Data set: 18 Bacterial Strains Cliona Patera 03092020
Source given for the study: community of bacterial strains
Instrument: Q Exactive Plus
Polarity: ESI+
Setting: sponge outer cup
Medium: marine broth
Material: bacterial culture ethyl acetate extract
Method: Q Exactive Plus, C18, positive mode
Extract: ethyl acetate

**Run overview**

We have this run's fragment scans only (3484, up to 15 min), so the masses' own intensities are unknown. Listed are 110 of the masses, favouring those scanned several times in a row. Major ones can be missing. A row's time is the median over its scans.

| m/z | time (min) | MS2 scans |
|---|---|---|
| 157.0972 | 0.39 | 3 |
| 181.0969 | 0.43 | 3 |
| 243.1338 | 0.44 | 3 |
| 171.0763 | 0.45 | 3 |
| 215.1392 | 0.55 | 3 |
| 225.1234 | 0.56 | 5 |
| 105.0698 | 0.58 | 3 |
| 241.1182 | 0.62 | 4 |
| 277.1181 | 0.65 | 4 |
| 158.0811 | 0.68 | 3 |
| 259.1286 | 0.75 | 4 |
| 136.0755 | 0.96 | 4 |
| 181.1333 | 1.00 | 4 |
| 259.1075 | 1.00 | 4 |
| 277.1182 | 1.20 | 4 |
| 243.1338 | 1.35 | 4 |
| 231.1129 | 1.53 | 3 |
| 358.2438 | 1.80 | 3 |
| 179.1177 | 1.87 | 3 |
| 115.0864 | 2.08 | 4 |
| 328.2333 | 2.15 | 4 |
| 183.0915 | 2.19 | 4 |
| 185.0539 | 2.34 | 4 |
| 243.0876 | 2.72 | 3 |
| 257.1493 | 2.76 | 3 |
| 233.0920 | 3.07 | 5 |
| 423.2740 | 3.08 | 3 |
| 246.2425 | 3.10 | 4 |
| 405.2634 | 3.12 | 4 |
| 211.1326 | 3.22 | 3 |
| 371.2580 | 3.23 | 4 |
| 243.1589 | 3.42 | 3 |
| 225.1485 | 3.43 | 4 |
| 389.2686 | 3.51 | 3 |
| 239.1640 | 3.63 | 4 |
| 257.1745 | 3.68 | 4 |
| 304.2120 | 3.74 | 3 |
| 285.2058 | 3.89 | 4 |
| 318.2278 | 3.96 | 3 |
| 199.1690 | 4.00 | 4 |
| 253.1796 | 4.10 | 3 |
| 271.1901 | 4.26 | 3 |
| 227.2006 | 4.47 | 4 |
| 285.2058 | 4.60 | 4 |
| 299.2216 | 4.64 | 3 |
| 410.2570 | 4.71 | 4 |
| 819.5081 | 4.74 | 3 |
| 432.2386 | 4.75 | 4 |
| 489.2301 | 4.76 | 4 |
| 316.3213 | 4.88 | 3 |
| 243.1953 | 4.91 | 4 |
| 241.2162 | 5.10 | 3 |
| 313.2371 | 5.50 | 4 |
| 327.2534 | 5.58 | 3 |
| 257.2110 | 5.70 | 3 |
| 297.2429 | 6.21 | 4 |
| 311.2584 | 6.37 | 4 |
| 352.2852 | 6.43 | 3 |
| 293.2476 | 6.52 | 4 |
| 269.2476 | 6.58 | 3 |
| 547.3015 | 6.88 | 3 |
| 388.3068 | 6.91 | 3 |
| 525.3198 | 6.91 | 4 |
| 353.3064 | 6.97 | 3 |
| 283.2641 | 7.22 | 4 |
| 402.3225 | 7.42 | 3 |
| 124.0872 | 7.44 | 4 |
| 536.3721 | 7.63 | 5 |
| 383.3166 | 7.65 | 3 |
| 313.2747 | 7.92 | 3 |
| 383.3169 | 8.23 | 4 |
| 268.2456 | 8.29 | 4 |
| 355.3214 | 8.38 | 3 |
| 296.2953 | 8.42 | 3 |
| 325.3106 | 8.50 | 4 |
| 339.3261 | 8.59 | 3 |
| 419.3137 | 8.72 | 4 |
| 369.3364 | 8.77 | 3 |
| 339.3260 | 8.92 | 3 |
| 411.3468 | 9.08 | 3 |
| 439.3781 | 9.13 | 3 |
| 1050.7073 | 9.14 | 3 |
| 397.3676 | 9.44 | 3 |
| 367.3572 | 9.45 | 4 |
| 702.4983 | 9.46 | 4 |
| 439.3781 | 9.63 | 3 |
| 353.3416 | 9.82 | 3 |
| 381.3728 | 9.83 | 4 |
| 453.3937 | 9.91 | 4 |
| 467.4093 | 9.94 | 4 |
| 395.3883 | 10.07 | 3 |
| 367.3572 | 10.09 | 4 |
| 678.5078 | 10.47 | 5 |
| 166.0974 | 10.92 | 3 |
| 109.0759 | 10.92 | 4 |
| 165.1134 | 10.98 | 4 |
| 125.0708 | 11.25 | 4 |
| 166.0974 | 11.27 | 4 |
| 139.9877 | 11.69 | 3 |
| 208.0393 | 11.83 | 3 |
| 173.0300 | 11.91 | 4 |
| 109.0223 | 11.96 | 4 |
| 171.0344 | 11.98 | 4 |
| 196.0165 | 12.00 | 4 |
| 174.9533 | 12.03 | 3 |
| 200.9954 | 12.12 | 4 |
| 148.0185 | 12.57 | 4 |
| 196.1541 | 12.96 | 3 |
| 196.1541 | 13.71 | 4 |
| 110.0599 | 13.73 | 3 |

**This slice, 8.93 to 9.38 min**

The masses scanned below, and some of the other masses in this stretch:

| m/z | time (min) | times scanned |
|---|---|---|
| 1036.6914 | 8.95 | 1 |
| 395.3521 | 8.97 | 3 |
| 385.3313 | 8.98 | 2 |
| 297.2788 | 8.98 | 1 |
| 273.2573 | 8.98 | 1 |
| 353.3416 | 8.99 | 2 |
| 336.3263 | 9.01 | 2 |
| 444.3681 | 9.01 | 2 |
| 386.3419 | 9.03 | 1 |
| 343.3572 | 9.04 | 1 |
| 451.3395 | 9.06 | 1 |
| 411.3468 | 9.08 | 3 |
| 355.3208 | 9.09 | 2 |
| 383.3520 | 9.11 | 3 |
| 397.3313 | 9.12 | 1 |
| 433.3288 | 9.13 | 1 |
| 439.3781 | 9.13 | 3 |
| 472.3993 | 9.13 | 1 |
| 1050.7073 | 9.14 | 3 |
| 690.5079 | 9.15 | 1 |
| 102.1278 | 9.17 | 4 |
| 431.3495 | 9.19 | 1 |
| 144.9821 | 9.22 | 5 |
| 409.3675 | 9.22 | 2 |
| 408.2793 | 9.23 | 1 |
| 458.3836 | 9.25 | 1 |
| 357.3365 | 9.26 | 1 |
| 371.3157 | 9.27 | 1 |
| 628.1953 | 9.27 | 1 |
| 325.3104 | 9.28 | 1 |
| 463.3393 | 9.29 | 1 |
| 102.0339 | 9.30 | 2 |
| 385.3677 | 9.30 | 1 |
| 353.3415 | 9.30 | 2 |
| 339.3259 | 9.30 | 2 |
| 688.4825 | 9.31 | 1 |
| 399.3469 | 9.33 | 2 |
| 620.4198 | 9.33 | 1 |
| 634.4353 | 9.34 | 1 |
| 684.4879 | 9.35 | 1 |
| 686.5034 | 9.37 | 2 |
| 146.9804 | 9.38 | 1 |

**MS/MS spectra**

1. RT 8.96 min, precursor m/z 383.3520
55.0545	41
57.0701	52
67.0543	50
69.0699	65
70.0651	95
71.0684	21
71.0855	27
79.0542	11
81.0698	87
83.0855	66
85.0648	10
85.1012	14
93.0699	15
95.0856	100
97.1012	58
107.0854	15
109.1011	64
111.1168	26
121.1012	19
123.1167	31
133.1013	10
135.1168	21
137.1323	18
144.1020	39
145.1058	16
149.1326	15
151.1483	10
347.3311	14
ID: Neutral losses: 2 H2O to 347.3311. Low-mass fragments fit 151.1483 C11H19+, 149.1326 C11H17+, 144.1020 C7H14NO2+, 137.1323 C10H17+, 135.1168 C10H15+, 133.1013 C10H13+, 123.1167 C9H15+, 111.1168 C8H15+, 109.1011 C8H13+, 107.0854 C8H11+, 97.1012 C7H13+, 95.0856 C7H11+, 93.0699 C7H9+, 85.1012 C6H13+, 85.0648 C5H9O+, 83.0855 C6H11+, 81.0698 C6H9+, 79.0542 C6H7+, 71.0855 C5H11+, 70.0651 C4H8N+, 69.0699 C5H9+, 67.0543 C5H7+, 57.0701 C4H9+, 55.0545 C4H7+.

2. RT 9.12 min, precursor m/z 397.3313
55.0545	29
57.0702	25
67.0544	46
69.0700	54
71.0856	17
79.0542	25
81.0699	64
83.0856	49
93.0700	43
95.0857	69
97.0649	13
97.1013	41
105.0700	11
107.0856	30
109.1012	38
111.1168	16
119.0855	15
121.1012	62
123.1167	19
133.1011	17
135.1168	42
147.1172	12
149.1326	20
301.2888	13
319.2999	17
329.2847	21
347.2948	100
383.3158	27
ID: Likely formula C24H44O4 ([M+H]+, ion C24H45O4+).
Peaks:
  55.0545: C4H7+
  57.0702: C4H9+
  67.0544: C5H7+
  69.0700: C5H9+
  71.0856: C5H11+
  79.0542: C6H7+
  81.0699: C6H9+
  83.0856: C6H11+
  93.0700: C7H9+
  95.0857: C7H11+
  97.0649: C6H9O+
  97.1013: C7H13+
  105.0700: C8H9+
  107.0856: C8H11+
  109.1012: C8H13+
  111.1168: C8H15+
  119.0855: C9H11+
  123.1167: C9H15+
  133.1011: C10H13+
  135.1168: C10H15+
  147.1172: C11H15+
  149.1326: C11H17+
  301.2888: C22H37+
  319.2999: C22H39O+ (loss of C2H6O3)
  329.2847: C23H37O+
  347.2948: C23H39O2+
  383.3158: C23H43O4+ (loss of CH2)

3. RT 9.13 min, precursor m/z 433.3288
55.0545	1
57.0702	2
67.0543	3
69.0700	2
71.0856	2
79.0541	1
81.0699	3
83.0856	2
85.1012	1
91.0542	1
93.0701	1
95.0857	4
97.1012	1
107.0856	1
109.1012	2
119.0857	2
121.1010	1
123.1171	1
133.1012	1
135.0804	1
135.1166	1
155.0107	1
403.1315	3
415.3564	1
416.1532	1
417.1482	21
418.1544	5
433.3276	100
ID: Composition C25H46NaO4+; not identified further. This ion alone may not settle the call.

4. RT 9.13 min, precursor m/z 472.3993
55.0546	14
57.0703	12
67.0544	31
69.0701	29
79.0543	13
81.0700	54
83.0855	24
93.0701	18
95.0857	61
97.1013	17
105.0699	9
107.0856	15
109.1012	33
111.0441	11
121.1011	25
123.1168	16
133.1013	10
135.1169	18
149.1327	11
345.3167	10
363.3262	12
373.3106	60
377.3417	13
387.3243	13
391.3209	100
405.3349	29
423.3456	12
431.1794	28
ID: Likely formula C27H50O5 ([M+NH4]+, ion C27H54NO5+).
Peaks:
  55.0546: C4H7+
  57.0703: C4H9+
  67.0544: C5H7+
  69.0701: C5H9+
  79.0543: C6H7+
  81.0700: C6H9+
  83.0855: C6H11+
  93.0701: C7H9+
  95.0857: C7H11+
  97.1013: C7H13+
  105.0699: C8H9+
  107.0856: C8H11+
  109.1012: C8H13+
  111.0441: C6H7O2+
  123.1168: C9H15+
  133.1013: C10H13+
  135.1169: C10H15+
  149.1327: C11H17+
  345.3167: C24H41O+
  363.3262: C24H43O2+
  373.3106: C25H41O2+
  377.3417: C25H45O2+
  387.3243: C26H43O2+
  391.3209: C25H43O3+
  405.3349: C26H45O3+
  423.3456: C26H47O4+

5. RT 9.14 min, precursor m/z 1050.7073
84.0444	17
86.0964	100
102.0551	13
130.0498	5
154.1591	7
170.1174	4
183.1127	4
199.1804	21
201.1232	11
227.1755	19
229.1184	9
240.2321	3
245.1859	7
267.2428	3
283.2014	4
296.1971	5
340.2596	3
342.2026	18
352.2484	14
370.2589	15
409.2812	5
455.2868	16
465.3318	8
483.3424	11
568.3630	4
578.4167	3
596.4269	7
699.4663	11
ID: Likely formula C54H95N7O13 ([M+H]+, ion C54H96N7O13+). Class: Peptidomimetics.
Peaks:
  84.0444: C4H6NO+
  86.0964: C5H12N+
  102.0551: C4H8NO2+
  130.0498: C5H8NO3+
  154.1591: C10H20N+
  183.1127: C9H15N2O2+
  199.1804: C11H23N2O+
  201.1232: C9H17N2O3+
  227.1755: C12H23N2O2+
  229.1184: C10H17N2O4+
  245.1859: C12H25N2O3+
  283.2014: C15H27N2O3+
  296.1971: C15H26N3O3+
Possible structures for C54H95N7O13 [M+H]+ (probability):
  CC(C)CCCCCCCCCC1CC(=O)NC(CCC(=O)O)C(=O)NC(CC(C)C)C(=O)NC(CC(C)C)C(=O)NC(CC(C)C)C(=O)NC(CC(=O)O)C(=O)NC(CC(C)C)C(=O)NC(CC(C)C)C(=O)O1 (in silico) (0.19)
  [Ile4,7]Surfactin, CCCCCCCCCCCCC1CC(=O)NC(CCC(=O)O)C(=O)NC(CC(C)C)C(=O)NC(CC(C)C)C(=O)NC(C(C)CC)C(=O)NC(CC(=O)O)C(=O)NC(CC(C)C)C(=O)NC(C(C)CC)C(=O)O1 (0.03)
  none of these (0.78)

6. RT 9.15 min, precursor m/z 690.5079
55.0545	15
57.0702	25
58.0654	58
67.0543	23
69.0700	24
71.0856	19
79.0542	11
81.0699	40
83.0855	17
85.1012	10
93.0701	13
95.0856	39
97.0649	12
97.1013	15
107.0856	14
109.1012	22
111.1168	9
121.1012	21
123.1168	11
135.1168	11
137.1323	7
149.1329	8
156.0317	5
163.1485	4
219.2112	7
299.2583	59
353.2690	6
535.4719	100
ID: Likely formula C37H72NO8P ([M+H]+, ion C37H73NO8P+). Class: Glycerophospholipids.
Peaks:
  55.0545: C4H7+
  57.0702: C4H9+
  58.0654: C3H8N+
  67.0543: C5H7+
  69.0700: C5H9+
  71.0856: C5H11+
  79.0542: C6H7+
  81.0699: C6H9+
  83.0855: C6H11+
  85.1012: C6H13+
  93.0701: C7H9+
  95.0856: C7H11+
  97.0649: C6H9O+
  97.1013: C7H13+
  107.0856: C8H11+
  109.1012: C8H13+
  111.1168: C8H15+
  123.1168: C9H15+
  135.1168: C10H15+
  137.1323: C10H17+
  149.1329: C11H17+
  163.1485: C12H19+
  219.2112: C16H27+
  299.2583: C18H35O3+
  353.2690: C21H37O4+
  535.4719: C34H63O4+
Possible structures for C37H72NO8P [M+H]+ (probability):
  CCCCCCC=CCCCCCCCC(=O)OC(COC(=O)CCCCCCCCCCCCCC)COP(=O)(O)OCCNC (0.29)
  CCCCCCC=CCCCCCCCC(=O)OCC(COP(=O)(O)OCCNC)OC(=O)CCCCCCCCCCCCCC (0.26)
  none of these (0.45)

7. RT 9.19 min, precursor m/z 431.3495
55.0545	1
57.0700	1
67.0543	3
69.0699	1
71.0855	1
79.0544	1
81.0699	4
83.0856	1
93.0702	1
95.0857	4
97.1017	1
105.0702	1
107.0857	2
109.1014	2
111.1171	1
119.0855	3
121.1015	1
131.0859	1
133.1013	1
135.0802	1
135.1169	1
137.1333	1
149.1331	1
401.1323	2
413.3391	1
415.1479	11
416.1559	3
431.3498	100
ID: Composition C26H48NaO3+; not identified further. This ion alone may not settle the call.
Peaks:
  55.0545: C4H7+
  57.0700: C4H9+
  67.0543: C5H7+
  69.0699: C5H9+
  71.0855: C5H11+
  79.0544: C6H7+
  81.0699: C6H9+
  83.0856: C6H11+
  93.0702: C7H9+
  95.0857: C7H11+
  97.1017: C7H13+
  105.0702: C8H9+
  107.0857: C8H11+
  109.1014: C8H13+
  111.1171: C8H15+
  119.0855: C9H11+
  131.0859: C10H11+
  133.1013: C10H13+
  135.0802: C9H11O+
  135.1169: C10H15+
  137.1333: C10H17+
  149.1331: C11H17+
  413.3391: C26H46NaO2+ (loss of H2O)
  431.3498: precursor

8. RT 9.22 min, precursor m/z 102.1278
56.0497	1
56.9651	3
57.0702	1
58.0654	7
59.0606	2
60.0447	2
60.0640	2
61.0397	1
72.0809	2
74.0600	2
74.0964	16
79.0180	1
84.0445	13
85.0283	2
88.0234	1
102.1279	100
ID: [M+H]+ of C6H15N, probably Triethylamine, CCN(CC)CC. Class: Organonitrogen compounds.
Peaks:
  57.0702: C4H9+ (loss of C2H7N)
  58.0654: C3H8N+ (loss of C3H8)
  72.0809: C4H10N+ (loss of C2H6)
  74.0964: C4H12N+ (loss of C2H4)
  102.1279: precursor
Possible structures for C6H15N [M+H]+ (probability):
  Triethylamine, CCN(CC)CC (0.80)
  none of these (0.20)

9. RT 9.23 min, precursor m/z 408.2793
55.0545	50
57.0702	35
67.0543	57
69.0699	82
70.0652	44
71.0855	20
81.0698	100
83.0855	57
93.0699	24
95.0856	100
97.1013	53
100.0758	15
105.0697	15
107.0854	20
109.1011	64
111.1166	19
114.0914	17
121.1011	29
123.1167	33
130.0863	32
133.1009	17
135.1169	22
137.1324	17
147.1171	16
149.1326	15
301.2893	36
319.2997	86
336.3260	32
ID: Low-mass fragments fit 149.1326 C11H17+, 147.1171 C11H15+, 137.1324 C10H17+, 135.1169 C10H15+, 133.1009 C10H13+, 130.0863 C6H12NO2+, 123.1167 C9H15+, 114.0914 C6H12NO+, 111.1166 C8H15+, 109.1011 C8H13+, 107.0854 C8H11+, 105.0697 C8H9+, 100.0758 C5H10NO+, 97.1013 C7H13+, 95.0856 C7H11+, 93.0699 C7H9+, 83.0855 C6H11+, 81.0698 C6H9+, 71.0855 C5H11+, 70.0652 C4H8N+, 69.0699 C5H9+, 67.0543 C5H7+, 57.0702 C4H9+, 55.0545 C4H7+.

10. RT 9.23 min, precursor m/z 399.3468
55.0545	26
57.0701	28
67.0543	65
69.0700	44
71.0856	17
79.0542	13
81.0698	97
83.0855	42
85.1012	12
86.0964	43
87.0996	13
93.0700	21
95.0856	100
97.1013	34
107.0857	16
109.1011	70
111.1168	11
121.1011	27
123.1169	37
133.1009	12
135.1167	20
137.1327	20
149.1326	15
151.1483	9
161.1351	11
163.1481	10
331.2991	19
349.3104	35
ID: Low-mass fragments fit 163.1481 C12H19+, 151.1483 C11H19+, 149.1326 C11H17+, 137.1327 C10H17+, 135.1167 C10H15+, 133.1009 C10H13+, 123.1169 C9H15+, 111.1168 C8H15+, 109.1011 C8H13+, 107.0857 C8H11+, 97.1013 C7H13+, 95.0856 C7H11+, 93.0700 C7H9+, 86.0964 C5H12N+, 85.1012 C6H13+, 83.0855 C6H11+, 81.0698 C6H9+, 79.0542 C6H7+, 71.0856 C5H11+, 69.0700 C5H9+, 67.0543 C5H7+, 57.0701 C4H9+, 55.0545 C4H7+.

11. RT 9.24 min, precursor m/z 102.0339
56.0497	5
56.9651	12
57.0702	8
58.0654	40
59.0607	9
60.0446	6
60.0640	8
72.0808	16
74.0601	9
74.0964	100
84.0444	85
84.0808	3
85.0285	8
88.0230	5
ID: No confident match or formula.

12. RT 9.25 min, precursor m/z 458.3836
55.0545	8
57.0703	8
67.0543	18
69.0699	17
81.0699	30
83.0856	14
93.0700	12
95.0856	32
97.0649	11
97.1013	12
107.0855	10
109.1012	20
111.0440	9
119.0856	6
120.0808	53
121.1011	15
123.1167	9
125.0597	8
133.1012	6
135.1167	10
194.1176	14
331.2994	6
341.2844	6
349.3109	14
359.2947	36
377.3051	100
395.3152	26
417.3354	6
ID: Best ion formula, uncertain: C26H52NO5+. A better scan would help confirm this.
Peaks:
  55.0545: C4H7+
  57.0703: C4H9+
  67.0543: C5H7+
  69.0699: C5H9+
  81.0699: C6H9+
  83.0856: C6H11+
  93.0700: C7H9+
  95.0856: C7H11+
  97.0649: C6H9O+
  97.1013: C7H13+
  107.0855: C8H11+
  109.1012: C8H13+
  111.0440: C6H7O2+
  119.0856: C9H11+
  123.1167: C9H15+
  125.0597: C7H9O2+
  133.1012: C10H13+
  135.1167: C10H15+
  194.1176: C11H16NO2+
  331.2994: C23H39O+
  341.2844: C24H37O+
  349.3109: C23H41O2+
  359.2947: C24H39O2+
  377.3051: C24H41O3+
  395.3152: C24H43O4+

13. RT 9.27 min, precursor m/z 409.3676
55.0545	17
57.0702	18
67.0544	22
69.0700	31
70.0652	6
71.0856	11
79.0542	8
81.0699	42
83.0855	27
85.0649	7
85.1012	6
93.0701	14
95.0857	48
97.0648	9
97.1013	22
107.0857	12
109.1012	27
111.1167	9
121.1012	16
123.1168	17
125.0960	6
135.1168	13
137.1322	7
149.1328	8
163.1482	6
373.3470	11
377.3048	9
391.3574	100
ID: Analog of FA 22:1; mass difference +70.0419, +C4H6O. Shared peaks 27, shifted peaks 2. Likely C26H48O3, observed as [M+H]+. The formula is firmer than the structure.
Peaks:
  55.0545: C4H7+
  57.0702: C4H9+
  67.0544: C5H7+
  69.0700: C5H9+
  71.0856: C5H11+
  81.0699: C6H9+
  83.0855: C6H11+
  85.0649: C5H9O+
  85.1012: C6H13+
  93.0701: C7H9+
  95.0857: C7H11+
  97.0648: C6H9O+
  97.1013: C7H13+
  107.0857: C8H11+
  109.1012: C8H13+
  111.1167: C8H15+
  123.1168: C9H15+
  125.0960: C8H13O+
  135.1168: C10H15+
  137.1322: C10H17+
  149.1328: C11H17+
  163.1482: C12H19+
  373.3470: C26H45O+ (loss of 2 H2O)
  391.3574: C26H47O2+ (loss of H2O)

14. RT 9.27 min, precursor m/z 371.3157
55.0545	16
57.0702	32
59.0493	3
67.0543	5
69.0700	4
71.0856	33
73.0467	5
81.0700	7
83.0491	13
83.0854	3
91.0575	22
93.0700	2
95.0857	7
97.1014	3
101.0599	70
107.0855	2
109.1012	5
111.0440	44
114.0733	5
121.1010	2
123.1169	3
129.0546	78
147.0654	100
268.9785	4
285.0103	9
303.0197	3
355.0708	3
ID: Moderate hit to Di(2-ethylhexyl) adipate, CCCCC(CC)COC(=O)CCCCC(=O)OCC(CC)CCCC; C22H42O4 as [M+H]+. The formula is firmer than the structure. Class: Lipids and lipid-like molecules / Fatty Acyls.
Peaks:
  55.0545: C4H7+
  57.0702: C4H9+
  71.0856: C5H11+
  83.0491: C5H7O+
  101.0599: C5H9O2+
  111.0440: C6H7O2+
  129.0546: C6H9O3+
  147.0654: C6H11O4+

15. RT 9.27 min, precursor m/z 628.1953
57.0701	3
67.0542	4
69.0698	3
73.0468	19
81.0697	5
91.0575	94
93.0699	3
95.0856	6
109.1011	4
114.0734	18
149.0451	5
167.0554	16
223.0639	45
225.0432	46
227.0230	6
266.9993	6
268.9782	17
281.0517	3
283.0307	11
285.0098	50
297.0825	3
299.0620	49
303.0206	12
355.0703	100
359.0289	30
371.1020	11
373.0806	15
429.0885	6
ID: Reads as siloxane background ion.

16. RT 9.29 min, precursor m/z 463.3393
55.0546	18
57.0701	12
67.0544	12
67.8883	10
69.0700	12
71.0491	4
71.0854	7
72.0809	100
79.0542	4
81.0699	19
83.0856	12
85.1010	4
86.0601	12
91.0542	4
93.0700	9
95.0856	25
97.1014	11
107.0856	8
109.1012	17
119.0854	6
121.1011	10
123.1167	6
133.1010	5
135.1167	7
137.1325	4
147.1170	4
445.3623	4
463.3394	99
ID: Best ion formula, uncertain: C26H48NaO5+. This ion alone may not settle the call.
Peaks:
  55.0546: C4H7+
  57.0701: C4H9+
  67.0544: C5H7+
  69.0700: C5H9+
  71.0854: C5H11+
  79.0542: C6H7+
  81.0699: C6H9+
  83.0856: C6H11+
  91.0542: C7H7+
  93.0700: C7H9+
  95.0856: C7H11+
  97.1014: C7H13+
  107.0856: C8H11+
  109.1012: C8H13+
  119.0854: C9H11+
  123.1167: C9H15+
  133.1010: C10H13+
  135.1167: C10H15+
  137.1325: C10H17+
  147.1170: C11H15+
  463.3394: precursor

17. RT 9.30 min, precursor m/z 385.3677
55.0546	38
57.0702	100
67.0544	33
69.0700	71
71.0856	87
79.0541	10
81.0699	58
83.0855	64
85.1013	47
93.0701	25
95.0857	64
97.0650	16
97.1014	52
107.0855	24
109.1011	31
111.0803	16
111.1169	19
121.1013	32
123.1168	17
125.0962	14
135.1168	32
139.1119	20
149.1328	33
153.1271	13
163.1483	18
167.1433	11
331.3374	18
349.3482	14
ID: Likely formula C24H48O3 ([M+H]+, ion C24H49O3+).
Peaks:
  55.0546: C4H7+
  57.0702: C4H9+
  67.0544: C5H7+
  69.0700: C5H9+
  71.0856: C5H11+
  79.0541: C6H7+
  81.0699: C6H9+
  83.0855: C6H11+
  85.1013: C6H13+
  93.0701: C7H9+
  95.0857: C7H11+
  97.0650: C6H9O+
  97.1014: C7H13+
  107.0855: C8H11+
  109.1011: C8H13+
  111.0803: C7H11O+
  111.1169: C8H15+
  123.1168: C9H15+
  125.0962: C8H13O+
  135.1168: C10H15+
  139.1119: C9H15O+
  149.1328: C11H17+
  153.1271: C10H17O+
  163.1483: C12H19+
  167.1433: C11H19O+
  331.3374: C24H43+ (loss of 3 H2O)
  349.3482: C24H45O+ (loss of 2 H2O)

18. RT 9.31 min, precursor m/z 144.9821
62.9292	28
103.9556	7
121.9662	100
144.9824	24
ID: Reads as inorganic or metal-containing ion.

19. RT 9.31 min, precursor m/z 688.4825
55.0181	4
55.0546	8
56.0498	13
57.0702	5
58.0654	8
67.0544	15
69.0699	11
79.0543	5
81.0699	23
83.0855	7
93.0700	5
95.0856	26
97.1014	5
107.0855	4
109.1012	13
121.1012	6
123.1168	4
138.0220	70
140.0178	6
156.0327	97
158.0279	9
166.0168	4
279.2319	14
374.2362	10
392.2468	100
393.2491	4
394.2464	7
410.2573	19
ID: Low-mass fragments fit 109.1012 C8H13+, 97.1014 C7H13+, 95.0856 C7H11+, 93.0700 C7H9+, 83.0855 C6H11+, 81.0699 C6H9+, 79.0543 C6H7+, 69.0699 C5H9+, 67.0544 C5H7+, 58.0654 C3H8N+, 56.0498 C3H6N+, 55.0546 C4H7+.

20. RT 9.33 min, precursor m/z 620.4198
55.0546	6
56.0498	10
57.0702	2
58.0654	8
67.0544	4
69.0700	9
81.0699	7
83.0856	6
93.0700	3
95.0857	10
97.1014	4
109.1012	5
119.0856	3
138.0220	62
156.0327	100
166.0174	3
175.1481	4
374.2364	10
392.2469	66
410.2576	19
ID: Low-mass fragments fit 109.1012 C8H13+, 95.0857 C7H11+, 83.0856 C6H11+, 81.0699 C6H9+, 69.0700 C5H9+, 58.0654 C3H8N+, 56.0498 C3H6N+, 55.0546 C4H7+.

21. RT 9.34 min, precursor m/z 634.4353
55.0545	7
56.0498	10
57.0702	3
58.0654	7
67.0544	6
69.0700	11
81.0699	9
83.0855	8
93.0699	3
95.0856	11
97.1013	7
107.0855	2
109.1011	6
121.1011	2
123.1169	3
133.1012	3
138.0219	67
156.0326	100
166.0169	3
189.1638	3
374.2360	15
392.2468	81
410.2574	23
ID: Best ion formula, uncertain: C36H61ClN3O4+.
Peaks:
  55.0545: C4H7+
  56.0498: C3H6N+
  58.0654: C3H8N+
  67.0544: C5H7+
  69.0700: C5H9+
  81.0699: C6H9+
  83.0855: C6H11+
  95.0856: C7H11+
  97.1013: C7H13+
  109.1011: C8H13+
  156.0326: C6H7ClN3+
  374.2360: C22H33ClN3+
  392.2468: C22H35ClN3O+
  410.2574: C22H37ClN3O2+

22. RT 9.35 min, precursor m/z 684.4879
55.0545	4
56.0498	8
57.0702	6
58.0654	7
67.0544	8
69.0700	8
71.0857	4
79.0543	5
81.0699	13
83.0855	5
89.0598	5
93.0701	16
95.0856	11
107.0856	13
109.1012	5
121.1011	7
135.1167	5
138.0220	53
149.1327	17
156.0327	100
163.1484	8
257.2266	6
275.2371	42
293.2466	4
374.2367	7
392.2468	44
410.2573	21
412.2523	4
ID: Formula candidates: C38H70NO7S+ 0.75. Top candidate: [M+H]+ of C38H69NO7S. Under C38H70NO7S+: assigned product ions: 410.2573 C19H40NO6S+, 392.2468 C19H38NO5S+, 374.2367 C19H36NO4S+, 275.2371 C19H31O+, 257.2266 C19H29+, 163.1484 C12H19+, 156.0327 C3H10NO4S+, 149.1327 C11H17+, 138.0220 C3H8NO3S+, 135.1167 C10H15+, 109.1012 C8H13+, 107.0856 C8H11+, 95.0856 C7H11+, 93.0701 C7H9+, 83.0855 C6H11+, 81.0699 C6H9+, 79.0543 C6H7+, 69.0700 C5H9+, 67.0544 C5H7+, 58.0654 C3H8N+, 57.0702 C4H9+, 56.0498 C3H6N+, 55.0545 C4H7+.

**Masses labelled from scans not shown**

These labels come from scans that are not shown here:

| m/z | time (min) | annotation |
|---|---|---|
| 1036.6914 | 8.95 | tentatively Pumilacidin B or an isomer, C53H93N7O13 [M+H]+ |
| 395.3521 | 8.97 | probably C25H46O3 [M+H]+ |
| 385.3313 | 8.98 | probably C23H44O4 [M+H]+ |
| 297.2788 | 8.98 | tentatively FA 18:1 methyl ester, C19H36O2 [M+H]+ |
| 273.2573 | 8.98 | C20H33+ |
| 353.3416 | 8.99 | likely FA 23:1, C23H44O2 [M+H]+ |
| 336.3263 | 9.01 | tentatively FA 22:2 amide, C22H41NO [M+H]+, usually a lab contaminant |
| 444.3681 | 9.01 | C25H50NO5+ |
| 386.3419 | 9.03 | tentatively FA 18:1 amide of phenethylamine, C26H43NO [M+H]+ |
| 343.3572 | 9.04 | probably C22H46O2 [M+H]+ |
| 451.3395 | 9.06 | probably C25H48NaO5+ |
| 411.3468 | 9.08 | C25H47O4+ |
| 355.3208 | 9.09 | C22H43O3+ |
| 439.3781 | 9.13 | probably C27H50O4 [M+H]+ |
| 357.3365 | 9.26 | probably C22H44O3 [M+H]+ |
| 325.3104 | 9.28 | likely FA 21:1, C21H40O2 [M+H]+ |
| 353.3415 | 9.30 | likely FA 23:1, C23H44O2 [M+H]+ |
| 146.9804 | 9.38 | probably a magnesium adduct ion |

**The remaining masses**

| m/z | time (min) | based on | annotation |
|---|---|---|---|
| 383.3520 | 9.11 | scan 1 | unassigned |
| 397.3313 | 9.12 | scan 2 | probably C24H44O4 [M+H]+ |
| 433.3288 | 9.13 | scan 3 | probably C25H46NaO4+ |
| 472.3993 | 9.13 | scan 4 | probably C27H50O5 [M+NH4]+ |
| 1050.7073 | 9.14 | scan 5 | probably C54H95N7O13 [M+H]+ |
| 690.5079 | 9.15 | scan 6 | probably C37H72NO8P [M+H]+ |
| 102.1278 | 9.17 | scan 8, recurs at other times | likely Triethylamine, C6H15N [M+H]+, usually a lab contaminant (perhaps background, or a peak's tail) |
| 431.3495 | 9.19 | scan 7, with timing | probably [M+Na]+ of the molecule that gives 409.3675 (C26H48O3) |
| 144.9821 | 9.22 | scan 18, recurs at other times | probably an inorganic or metal-containing ion (perhaps background, or a peak's tail) |
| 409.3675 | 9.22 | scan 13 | probably C26H48O3 [M+H]+ |
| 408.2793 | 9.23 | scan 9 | unassigned |
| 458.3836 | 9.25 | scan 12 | tentatively C26H52NO5+ |
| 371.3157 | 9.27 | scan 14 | tentatively Di(2-ethylhexyl) adipate or an isomer, C22H42O4 [M+H]+, usually a lab contaminant |
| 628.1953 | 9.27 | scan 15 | probably a siloxane background ion |
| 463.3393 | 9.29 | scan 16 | tentatively C26H48NaO5+ |
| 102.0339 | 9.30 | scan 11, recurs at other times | unassigned (perhaps background, or a peak's tail) |
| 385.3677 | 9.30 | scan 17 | probably C24H48O3 [M+H]+ |
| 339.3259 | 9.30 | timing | probably [M+H-H2O]+ of the molecule that gives 357.3365 (C22H44O3) |
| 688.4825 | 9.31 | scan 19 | unassigned |
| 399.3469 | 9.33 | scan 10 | unassigned |
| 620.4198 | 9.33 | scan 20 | unassigned |
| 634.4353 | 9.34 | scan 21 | tentatively C36H61ClN3O4+ |
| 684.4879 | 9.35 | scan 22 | unassigned |
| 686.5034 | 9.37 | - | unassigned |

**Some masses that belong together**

- At 9.22 min, 2 masses probably come from one molecule, C26H48O3: 409.3675 [M+H]+ and 431.3495 [M+Na]+.
- At 9.26 min, 2 masses probably come from one molecule, C22H44O3: 357.3365 [M+H]+ and 339.3259 [M+H-H2O]+.